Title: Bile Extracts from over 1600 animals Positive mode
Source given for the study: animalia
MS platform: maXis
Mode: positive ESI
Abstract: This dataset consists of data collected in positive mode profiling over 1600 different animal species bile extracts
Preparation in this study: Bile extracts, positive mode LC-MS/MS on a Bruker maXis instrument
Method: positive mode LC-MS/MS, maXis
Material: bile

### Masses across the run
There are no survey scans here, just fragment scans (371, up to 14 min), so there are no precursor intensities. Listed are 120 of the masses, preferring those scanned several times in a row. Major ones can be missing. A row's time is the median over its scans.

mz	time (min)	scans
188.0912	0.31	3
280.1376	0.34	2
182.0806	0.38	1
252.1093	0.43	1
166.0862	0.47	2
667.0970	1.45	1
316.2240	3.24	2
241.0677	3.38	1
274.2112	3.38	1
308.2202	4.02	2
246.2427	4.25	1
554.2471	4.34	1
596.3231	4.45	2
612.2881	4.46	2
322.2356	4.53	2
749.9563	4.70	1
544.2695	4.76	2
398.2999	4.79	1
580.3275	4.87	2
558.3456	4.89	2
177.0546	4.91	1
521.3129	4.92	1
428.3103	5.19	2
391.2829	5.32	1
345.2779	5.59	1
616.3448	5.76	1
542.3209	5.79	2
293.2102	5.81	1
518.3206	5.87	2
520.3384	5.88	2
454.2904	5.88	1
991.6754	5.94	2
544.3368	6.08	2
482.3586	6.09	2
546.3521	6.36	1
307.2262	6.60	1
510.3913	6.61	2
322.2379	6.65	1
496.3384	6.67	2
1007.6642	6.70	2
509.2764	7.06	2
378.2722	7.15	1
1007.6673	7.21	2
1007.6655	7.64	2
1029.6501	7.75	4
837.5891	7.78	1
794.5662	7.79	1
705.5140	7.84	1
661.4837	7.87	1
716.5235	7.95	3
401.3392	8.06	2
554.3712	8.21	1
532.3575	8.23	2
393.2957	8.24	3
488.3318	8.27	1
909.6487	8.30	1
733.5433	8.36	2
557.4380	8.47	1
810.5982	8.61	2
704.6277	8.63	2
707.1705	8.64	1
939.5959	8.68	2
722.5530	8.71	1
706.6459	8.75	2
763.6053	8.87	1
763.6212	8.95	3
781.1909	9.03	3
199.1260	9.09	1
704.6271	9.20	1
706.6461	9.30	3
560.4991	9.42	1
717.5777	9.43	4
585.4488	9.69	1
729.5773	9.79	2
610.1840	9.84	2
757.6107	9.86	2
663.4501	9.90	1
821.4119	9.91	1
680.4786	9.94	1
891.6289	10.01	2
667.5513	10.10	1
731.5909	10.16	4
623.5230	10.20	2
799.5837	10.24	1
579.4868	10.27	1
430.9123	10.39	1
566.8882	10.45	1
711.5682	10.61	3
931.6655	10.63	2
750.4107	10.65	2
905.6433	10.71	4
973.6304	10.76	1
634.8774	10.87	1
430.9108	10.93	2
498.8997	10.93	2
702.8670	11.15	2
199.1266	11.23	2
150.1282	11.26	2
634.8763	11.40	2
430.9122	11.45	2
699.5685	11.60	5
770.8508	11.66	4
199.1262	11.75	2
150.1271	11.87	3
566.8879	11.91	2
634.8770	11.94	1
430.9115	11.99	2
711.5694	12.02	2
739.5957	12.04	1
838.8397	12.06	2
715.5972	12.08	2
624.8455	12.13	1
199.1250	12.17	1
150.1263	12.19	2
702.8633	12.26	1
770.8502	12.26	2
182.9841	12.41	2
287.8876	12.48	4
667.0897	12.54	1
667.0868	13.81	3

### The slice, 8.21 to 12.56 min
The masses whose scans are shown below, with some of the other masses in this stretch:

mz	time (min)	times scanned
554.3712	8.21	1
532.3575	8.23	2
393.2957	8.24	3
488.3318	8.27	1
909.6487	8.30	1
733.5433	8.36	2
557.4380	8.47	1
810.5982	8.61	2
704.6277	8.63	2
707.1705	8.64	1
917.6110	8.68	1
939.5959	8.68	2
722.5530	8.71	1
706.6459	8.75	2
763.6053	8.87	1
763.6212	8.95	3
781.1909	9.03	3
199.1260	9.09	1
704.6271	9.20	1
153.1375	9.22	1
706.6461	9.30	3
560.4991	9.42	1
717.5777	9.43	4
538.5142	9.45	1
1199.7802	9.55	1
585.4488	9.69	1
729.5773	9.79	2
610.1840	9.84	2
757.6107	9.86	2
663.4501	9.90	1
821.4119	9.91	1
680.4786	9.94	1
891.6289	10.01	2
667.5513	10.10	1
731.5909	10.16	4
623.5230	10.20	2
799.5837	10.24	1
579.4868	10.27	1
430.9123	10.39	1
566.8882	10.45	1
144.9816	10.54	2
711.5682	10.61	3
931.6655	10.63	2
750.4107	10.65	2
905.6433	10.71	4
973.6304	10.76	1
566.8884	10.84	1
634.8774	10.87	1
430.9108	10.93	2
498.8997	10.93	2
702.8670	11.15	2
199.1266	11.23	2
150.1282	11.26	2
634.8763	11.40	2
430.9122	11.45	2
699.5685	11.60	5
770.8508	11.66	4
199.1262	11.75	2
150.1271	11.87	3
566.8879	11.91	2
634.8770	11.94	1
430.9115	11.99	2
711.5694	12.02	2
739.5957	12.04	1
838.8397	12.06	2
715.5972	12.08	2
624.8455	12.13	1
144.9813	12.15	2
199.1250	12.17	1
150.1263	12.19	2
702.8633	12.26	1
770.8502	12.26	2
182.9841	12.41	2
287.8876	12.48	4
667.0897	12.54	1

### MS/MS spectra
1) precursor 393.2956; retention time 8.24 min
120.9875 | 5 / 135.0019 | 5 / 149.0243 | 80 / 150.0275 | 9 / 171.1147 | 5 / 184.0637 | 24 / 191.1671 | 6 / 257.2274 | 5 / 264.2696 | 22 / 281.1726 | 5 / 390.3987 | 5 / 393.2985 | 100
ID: Ion formula probably C22H42NaO4+. A better scan would help confirm this.

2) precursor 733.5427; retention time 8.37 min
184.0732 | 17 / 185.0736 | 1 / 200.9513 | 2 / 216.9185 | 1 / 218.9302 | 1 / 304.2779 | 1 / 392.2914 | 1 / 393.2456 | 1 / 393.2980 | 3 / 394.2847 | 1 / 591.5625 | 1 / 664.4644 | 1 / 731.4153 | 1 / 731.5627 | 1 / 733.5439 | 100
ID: Ion formula probably C39H78N2O8P+.
Peak assignments: 733.5439 precursor; 184.0732 C5H15NO4P+

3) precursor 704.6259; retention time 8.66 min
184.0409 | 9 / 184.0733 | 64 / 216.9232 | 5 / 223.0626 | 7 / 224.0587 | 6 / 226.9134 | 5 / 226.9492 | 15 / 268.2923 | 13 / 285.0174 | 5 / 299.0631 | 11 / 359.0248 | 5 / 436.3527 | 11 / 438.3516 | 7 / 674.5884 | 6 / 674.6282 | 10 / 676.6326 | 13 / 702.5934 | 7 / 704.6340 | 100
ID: Mass differences fit CO to 676.6326.

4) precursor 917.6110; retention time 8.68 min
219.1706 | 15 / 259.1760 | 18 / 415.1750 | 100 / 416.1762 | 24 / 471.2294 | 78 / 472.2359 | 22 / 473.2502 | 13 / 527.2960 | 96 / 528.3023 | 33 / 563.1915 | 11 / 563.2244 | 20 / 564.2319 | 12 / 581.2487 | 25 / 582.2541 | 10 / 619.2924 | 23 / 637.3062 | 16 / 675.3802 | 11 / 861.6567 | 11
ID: Tentatively CC(C)(C)c1cc(CCC(=O)OCC(CO)(COC(=O)CCc2cc(C(C)(C)C)c(O)c(C(C)(C)C)c2)COC(=O)CCc2cc(C(C)(C)C)c(O)c(C(C)(C)C)c2)cc(C(C)(C)C)c1O (C56H84O10, [M+H]+). A better scan would help confirm this. (p = 0.68).
Possible structures for C56H84O10 [M+H]+ (probability): CC(C)(C)c1cc(CCC(=O)OCC(CO)(COC(=O)CCc2cc(C(C)(C)C)c(O)c(C(C)(C)C)c2)COC(=O)CCc2cc(C(C)(C)C)c(O)c(C(C)(C)C)c2)cc(C(C)(C)C)c1O, p=0.68; not listed, p=0.32
Peak assignments: 619.2924 C36H43O9+; 563.2244 C32H35O9+; 527.2960 C31H43O7+; 471.2294 C34H31O2+; 415.1750 C23H27O7+

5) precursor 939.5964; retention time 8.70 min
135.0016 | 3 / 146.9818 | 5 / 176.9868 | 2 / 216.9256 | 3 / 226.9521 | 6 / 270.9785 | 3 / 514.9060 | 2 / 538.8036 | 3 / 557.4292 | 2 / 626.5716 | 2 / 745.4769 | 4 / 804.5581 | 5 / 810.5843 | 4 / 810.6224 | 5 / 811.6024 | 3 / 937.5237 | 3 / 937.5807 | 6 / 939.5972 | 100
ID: Elutes with scan 4, and the two masses fit one molecule, C56H84O10, as [M+H]+ there and [M+Na]+ here. From this scan alone: Ion formula probably C49H89NaO13P+. A better scan would help confirm this.

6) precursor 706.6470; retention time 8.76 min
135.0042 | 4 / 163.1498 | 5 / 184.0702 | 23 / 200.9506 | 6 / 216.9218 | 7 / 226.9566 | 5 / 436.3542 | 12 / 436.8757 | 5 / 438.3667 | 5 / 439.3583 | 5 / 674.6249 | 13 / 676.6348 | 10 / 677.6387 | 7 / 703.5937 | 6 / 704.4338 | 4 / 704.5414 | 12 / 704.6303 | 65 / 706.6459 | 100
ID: Mass differences fit CH2O to 676.6348, CH4O to 674.6249.

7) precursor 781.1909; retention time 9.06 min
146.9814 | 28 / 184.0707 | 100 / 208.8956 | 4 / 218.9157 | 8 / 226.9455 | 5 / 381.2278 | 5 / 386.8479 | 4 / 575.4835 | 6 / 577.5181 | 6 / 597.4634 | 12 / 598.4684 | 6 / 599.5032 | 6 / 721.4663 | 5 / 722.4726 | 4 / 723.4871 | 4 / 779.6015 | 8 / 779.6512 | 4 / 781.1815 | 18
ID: Reads as siloxane background ion. A better scan would help confirm this. (p = 0.93)

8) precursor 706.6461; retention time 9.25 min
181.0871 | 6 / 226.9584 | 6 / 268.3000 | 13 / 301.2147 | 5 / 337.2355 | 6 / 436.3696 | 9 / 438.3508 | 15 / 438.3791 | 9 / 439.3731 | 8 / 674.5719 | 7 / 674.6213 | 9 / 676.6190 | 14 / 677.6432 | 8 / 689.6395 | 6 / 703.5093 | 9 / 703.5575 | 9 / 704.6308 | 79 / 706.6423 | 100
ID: Mass differences fit CH4O to 674.6213. Ranked ion formulas (unconfirmed): C48H84NO2+, score 0.50.

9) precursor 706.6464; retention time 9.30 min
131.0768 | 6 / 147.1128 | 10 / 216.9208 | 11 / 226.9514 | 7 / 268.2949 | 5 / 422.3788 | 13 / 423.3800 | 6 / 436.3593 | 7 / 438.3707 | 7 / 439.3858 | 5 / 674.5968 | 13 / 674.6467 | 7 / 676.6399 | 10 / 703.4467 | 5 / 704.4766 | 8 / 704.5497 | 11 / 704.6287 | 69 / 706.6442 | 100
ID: Ion formula probably C48H84NO2+.

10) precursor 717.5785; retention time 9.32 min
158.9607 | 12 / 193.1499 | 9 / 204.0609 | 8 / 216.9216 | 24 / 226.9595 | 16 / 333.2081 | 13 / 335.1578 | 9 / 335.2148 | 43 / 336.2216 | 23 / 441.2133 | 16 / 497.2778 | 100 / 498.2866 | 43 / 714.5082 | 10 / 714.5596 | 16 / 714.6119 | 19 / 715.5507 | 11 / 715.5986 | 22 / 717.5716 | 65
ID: Ion formula probably C44H78NO6+. What was isolated is the M+1 isotope of that ion.

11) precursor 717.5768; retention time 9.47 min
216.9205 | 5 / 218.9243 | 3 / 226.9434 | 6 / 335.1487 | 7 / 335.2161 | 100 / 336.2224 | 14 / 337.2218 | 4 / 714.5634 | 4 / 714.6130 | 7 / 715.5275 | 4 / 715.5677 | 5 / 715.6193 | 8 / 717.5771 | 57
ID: Ion formula probably C44H78NO6+. What was isolated is the M+1 isotope of that ion.

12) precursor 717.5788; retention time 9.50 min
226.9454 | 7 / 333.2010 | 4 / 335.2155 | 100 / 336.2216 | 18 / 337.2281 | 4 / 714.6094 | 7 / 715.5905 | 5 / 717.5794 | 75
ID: Ion formula probably C44H78NO6+. What was isolated is the M+1 isotope of that ion.

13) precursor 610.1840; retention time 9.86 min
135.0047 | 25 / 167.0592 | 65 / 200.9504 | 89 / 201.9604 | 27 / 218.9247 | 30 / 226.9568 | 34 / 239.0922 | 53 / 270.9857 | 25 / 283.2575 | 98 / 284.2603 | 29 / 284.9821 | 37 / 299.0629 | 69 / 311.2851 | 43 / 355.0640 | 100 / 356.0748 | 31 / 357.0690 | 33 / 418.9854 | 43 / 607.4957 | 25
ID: Reads as siloxane background ion. A better scan would help confirm this. (p = 0.93)

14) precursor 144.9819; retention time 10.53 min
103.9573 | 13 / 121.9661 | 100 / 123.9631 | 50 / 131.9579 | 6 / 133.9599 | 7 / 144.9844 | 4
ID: Reads as inorganic or metal-containing ion. (p = 0.80)

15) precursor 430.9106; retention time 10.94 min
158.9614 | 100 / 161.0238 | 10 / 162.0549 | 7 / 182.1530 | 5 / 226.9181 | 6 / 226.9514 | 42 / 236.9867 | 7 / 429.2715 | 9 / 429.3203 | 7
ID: Reads as salt cluster ion. (p = 0.80)

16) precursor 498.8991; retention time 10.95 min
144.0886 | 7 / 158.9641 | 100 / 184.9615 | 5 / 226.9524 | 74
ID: Reads as salt cluster ion. (p = 0.80)

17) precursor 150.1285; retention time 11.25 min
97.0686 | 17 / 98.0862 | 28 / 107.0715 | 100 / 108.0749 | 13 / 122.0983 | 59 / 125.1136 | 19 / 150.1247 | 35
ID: Ion formula probably C10H16N+. A better scan would help confirm this. Some main peaks are unassigned, so the spectrum may be mixed.

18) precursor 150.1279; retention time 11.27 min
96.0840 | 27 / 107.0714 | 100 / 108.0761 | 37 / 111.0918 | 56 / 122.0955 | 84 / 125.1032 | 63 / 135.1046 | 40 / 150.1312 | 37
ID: Ion formula C10H16N+; adduct and structure open. (p = 1.00).
Peak assignments: 122.0955 C8H12N+ loss of C2H4

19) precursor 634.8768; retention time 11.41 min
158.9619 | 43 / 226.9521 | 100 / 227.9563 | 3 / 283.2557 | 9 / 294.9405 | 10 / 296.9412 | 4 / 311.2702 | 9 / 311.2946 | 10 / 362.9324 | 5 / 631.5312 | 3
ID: Reads as salt cluster ion. (p = 0.80)

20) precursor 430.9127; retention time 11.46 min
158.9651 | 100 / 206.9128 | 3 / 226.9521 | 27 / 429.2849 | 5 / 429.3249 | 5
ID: Reads as salt cluster ion. (p = 0.80)

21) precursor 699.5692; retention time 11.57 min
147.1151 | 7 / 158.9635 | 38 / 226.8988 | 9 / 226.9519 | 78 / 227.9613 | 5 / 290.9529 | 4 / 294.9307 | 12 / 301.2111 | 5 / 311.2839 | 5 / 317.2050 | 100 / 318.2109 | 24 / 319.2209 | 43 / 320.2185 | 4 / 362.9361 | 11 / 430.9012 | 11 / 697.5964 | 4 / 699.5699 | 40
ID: Reads as inorganic or metal-containing ion. (p = 0.80)

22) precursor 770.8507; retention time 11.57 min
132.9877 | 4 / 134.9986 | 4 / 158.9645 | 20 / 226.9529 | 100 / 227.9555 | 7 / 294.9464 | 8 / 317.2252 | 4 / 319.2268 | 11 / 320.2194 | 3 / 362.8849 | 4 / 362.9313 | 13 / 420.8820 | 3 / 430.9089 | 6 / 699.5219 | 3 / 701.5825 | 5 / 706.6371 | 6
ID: Reads as salt cluster ion. (p = 0.90)

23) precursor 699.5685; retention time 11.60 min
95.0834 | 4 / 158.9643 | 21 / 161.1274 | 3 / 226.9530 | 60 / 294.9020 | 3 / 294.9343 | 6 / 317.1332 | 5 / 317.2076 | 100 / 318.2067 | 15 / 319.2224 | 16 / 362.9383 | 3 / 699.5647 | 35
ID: Reads as inorganic or metal-containing ion. (p = 0.80)

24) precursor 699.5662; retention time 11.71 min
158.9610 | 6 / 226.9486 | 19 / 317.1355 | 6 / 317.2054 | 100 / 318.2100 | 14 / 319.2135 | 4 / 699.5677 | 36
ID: Reads as inorganic or metal-containing ion. A better scan would help confirm this. (p = 0.78)

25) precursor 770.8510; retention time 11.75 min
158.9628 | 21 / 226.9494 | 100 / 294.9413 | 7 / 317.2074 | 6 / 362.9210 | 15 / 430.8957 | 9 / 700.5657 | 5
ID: Reads as salt cluster ion. (p = 0.90)

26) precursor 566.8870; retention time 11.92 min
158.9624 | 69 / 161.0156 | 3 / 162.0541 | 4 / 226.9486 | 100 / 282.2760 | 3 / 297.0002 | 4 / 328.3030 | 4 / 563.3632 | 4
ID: Reads as salt cluster ion. (p = 0.86)

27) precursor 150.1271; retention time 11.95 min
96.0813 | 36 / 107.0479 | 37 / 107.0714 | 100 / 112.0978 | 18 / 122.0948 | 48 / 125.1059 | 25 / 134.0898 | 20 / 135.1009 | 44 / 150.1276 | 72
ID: Ion formula probably C10H16N+. (p = 0.70).
Peak assignments: 150.1276 precursor; 122.0948 C8H12N+ loss of C2H4; 96.0813 C6H10N+ loss of C4H6

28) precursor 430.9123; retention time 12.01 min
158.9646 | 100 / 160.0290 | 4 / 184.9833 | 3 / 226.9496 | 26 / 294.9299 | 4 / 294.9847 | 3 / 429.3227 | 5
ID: Reads as salt cluster ion. (p = 0.80)

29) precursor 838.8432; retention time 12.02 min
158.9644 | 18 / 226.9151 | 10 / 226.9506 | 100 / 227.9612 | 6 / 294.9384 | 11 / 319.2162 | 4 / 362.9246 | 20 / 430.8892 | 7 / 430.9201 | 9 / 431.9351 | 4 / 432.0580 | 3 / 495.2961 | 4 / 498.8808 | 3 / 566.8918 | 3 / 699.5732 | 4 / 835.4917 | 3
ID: Reads as salt cluster ion. (p = 0.89)

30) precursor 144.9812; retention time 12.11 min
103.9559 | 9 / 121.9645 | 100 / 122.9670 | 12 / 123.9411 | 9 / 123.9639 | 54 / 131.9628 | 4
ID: Reads as inorganic or metal-containing ion. (p = 0.80)

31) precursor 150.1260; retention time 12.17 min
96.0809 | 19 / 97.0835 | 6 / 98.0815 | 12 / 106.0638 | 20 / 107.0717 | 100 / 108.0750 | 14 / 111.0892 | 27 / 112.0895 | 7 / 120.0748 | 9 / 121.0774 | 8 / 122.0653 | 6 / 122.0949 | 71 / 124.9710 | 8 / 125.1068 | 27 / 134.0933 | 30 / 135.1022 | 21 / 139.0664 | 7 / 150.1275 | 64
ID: Ion formula C10H16N+; adduct and structure open. A better scan would help confirm this. (p = 0.92).
Peak assignments: 150.1275 precursor; 122.0949 C8H12N+ loss of C2H4; 106.0638 C7H8N+ loss of C3H8; 96.0809 C6H10N+ loss of C4H6

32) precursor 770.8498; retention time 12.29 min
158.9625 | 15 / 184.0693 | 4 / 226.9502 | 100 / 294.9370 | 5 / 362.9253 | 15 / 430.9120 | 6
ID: Reads as salt cluster ion. (p = 0.90)

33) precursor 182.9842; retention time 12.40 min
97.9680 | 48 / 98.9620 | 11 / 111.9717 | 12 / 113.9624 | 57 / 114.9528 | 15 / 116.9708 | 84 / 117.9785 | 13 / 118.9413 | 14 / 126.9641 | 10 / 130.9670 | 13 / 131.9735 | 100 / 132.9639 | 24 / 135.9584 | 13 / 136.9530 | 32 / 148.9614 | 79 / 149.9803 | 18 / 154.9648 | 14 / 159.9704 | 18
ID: Reads as inorganic or metal-containing ion. (p = 0.80)

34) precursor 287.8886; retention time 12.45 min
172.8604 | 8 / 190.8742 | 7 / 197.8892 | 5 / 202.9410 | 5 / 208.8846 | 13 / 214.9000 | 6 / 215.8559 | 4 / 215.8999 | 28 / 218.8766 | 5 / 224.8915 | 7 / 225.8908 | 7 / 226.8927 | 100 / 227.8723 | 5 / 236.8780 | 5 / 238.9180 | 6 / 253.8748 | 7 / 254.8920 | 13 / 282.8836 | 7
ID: Reads as inorganic or metal-containing ion. (p = 0.80)

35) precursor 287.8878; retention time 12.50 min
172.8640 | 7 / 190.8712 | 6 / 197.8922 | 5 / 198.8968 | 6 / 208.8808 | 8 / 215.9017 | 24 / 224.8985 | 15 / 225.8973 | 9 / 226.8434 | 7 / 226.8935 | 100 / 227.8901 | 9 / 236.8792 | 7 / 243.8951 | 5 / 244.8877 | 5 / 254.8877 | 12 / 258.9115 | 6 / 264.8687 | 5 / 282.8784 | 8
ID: Reads as inorganic or metal-containing ion. (p = 0.80)

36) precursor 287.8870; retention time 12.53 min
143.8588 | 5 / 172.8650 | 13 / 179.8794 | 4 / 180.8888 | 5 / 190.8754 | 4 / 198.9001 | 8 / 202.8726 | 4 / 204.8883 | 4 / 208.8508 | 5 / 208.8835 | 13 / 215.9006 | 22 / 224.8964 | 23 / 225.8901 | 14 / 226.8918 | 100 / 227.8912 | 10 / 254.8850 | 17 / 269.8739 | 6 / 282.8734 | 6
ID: Reads as inorganic or metal-containing ion. (p = 0.80)

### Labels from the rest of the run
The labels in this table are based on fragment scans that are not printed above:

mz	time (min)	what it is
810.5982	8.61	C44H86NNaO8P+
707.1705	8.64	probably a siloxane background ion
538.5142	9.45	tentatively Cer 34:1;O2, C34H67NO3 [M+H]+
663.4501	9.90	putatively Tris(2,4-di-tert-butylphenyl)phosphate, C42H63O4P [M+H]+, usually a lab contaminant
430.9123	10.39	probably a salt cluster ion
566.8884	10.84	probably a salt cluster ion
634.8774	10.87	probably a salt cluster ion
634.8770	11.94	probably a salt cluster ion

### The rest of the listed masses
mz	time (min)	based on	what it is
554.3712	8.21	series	probably an ethoxylated polymer, one of a series 44.026 Da apart in neutral mass
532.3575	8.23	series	probably an ethoxylated polymer, one of a series 44.026 Da apart in neutral mass
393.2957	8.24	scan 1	tentatively C22H42NaO4+
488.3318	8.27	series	probably an ethoxylated polymer, one of a series 44.026 Da apart in neutral mass
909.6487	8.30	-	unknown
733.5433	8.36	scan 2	tentatively C39H78N2O8P+
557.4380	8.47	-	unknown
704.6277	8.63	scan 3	unknown
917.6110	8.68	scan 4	tentatively CC(C)(C)c1cc(CCC(=O)OCC(CO)(COC(=O)CCc2cc(C(C)(C)C)c(O)c(C(C)(C)C)c2)COC(=O)CCc2cc(C(C)(C)C)c(O)c(C(C)(C)C)c2)cc(C(C)(C)C)c1O, C56H84O10 [M+H]+, usually a lab contaminant
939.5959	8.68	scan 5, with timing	tentatively C49H89NaO13P+, though it may just be [M+Na]+ of the molecule that gives 917.6110 (C56H84O10), usually a lab contaminant
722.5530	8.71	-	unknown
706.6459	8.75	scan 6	unknown
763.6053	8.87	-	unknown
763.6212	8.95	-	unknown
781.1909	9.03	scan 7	probably a siloxane background ion
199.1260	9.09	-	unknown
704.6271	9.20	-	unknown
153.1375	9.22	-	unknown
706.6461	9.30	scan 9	tentatively C48H84NO2+
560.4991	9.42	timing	probably [M+Na]+ of the molecule that gives 538.5142 (tentatively Cer 34:1;O2)
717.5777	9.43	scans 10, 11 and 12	perhaps an isotope peak of C44H78NO6+
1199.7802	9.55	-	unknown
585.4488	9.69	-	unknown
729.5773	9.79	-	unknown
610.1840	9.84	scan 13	probably a siloxane background ion
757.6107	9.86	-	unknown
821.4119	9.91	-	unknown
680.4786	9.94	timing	probably [M+NH4]+ of the molecule that gives 663.4501 (putatively Tris(2,4-di-tert-butylphenyl)phosphate), usually a lab contaminant
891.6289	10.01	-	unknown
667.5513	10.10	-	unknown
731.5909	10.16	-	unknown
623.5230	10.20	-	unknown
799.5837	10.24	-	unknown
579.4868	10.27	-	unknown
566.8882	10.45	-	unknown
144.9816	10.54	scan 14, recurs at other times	probably an inorganic or metal-containing ion (perhaps background, or a peak's tail)
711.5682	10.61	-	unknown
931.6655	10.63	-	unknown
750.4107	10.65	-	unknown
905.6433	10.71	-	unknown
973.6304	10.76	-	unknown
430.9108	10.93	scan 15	probably a salt cluster ion
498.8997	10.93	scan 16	probably a salt cluster ion
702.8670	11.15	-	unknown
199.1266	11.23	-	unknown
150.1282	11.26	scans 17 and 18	tentatively C10H16N+ (the spectrum may be mixed)
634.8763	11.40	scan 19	probably a salt cluster ion
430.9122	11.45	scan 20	probably a salt cluster ion
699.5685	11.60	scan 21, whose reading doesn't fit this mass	unknown
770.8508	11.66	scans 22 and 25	probably a salt cluster ion
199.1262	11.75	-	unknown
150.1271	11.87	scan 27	tentatively C10H16N+
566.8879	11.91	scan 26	probably a salt cluster ion
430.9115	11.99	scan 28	probably a salt cluster ion
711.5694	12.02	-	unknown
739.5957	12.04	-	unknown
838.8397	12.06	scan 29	probably a salt cluster ion
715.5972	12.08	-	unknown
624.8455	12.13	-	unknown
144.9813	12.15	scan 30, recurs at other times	probably an inorganic or metal-containing ion (perhaps background, or a peak's tail)
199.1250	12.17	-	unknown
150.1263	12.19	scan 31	probably C10H16N+
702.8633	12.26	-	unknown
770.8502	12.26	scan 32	probably a salt cluster ion
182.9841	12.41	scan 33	probably an inorganic or metal-containing ion
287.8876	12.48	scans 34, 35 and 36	probably an inorganic or metal-containing ion
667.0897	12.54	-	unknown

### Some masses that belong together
- At 9.45 min, 2 masses probably come from one molecule, tentatively Cer 34:1;O2 (C34H67NO3): 538.5142 [M+H]+ and 560.4991 [M+Na]+.
- At 9.90 min, 2 masses probably come from one molecule, putatively Tris(2,4-di-tert-butylphenyl)phosphate (C42H63O4P), usually a lab contaminant: 663.4501 [M+H]+ and 680.4786 [M+NH4]+.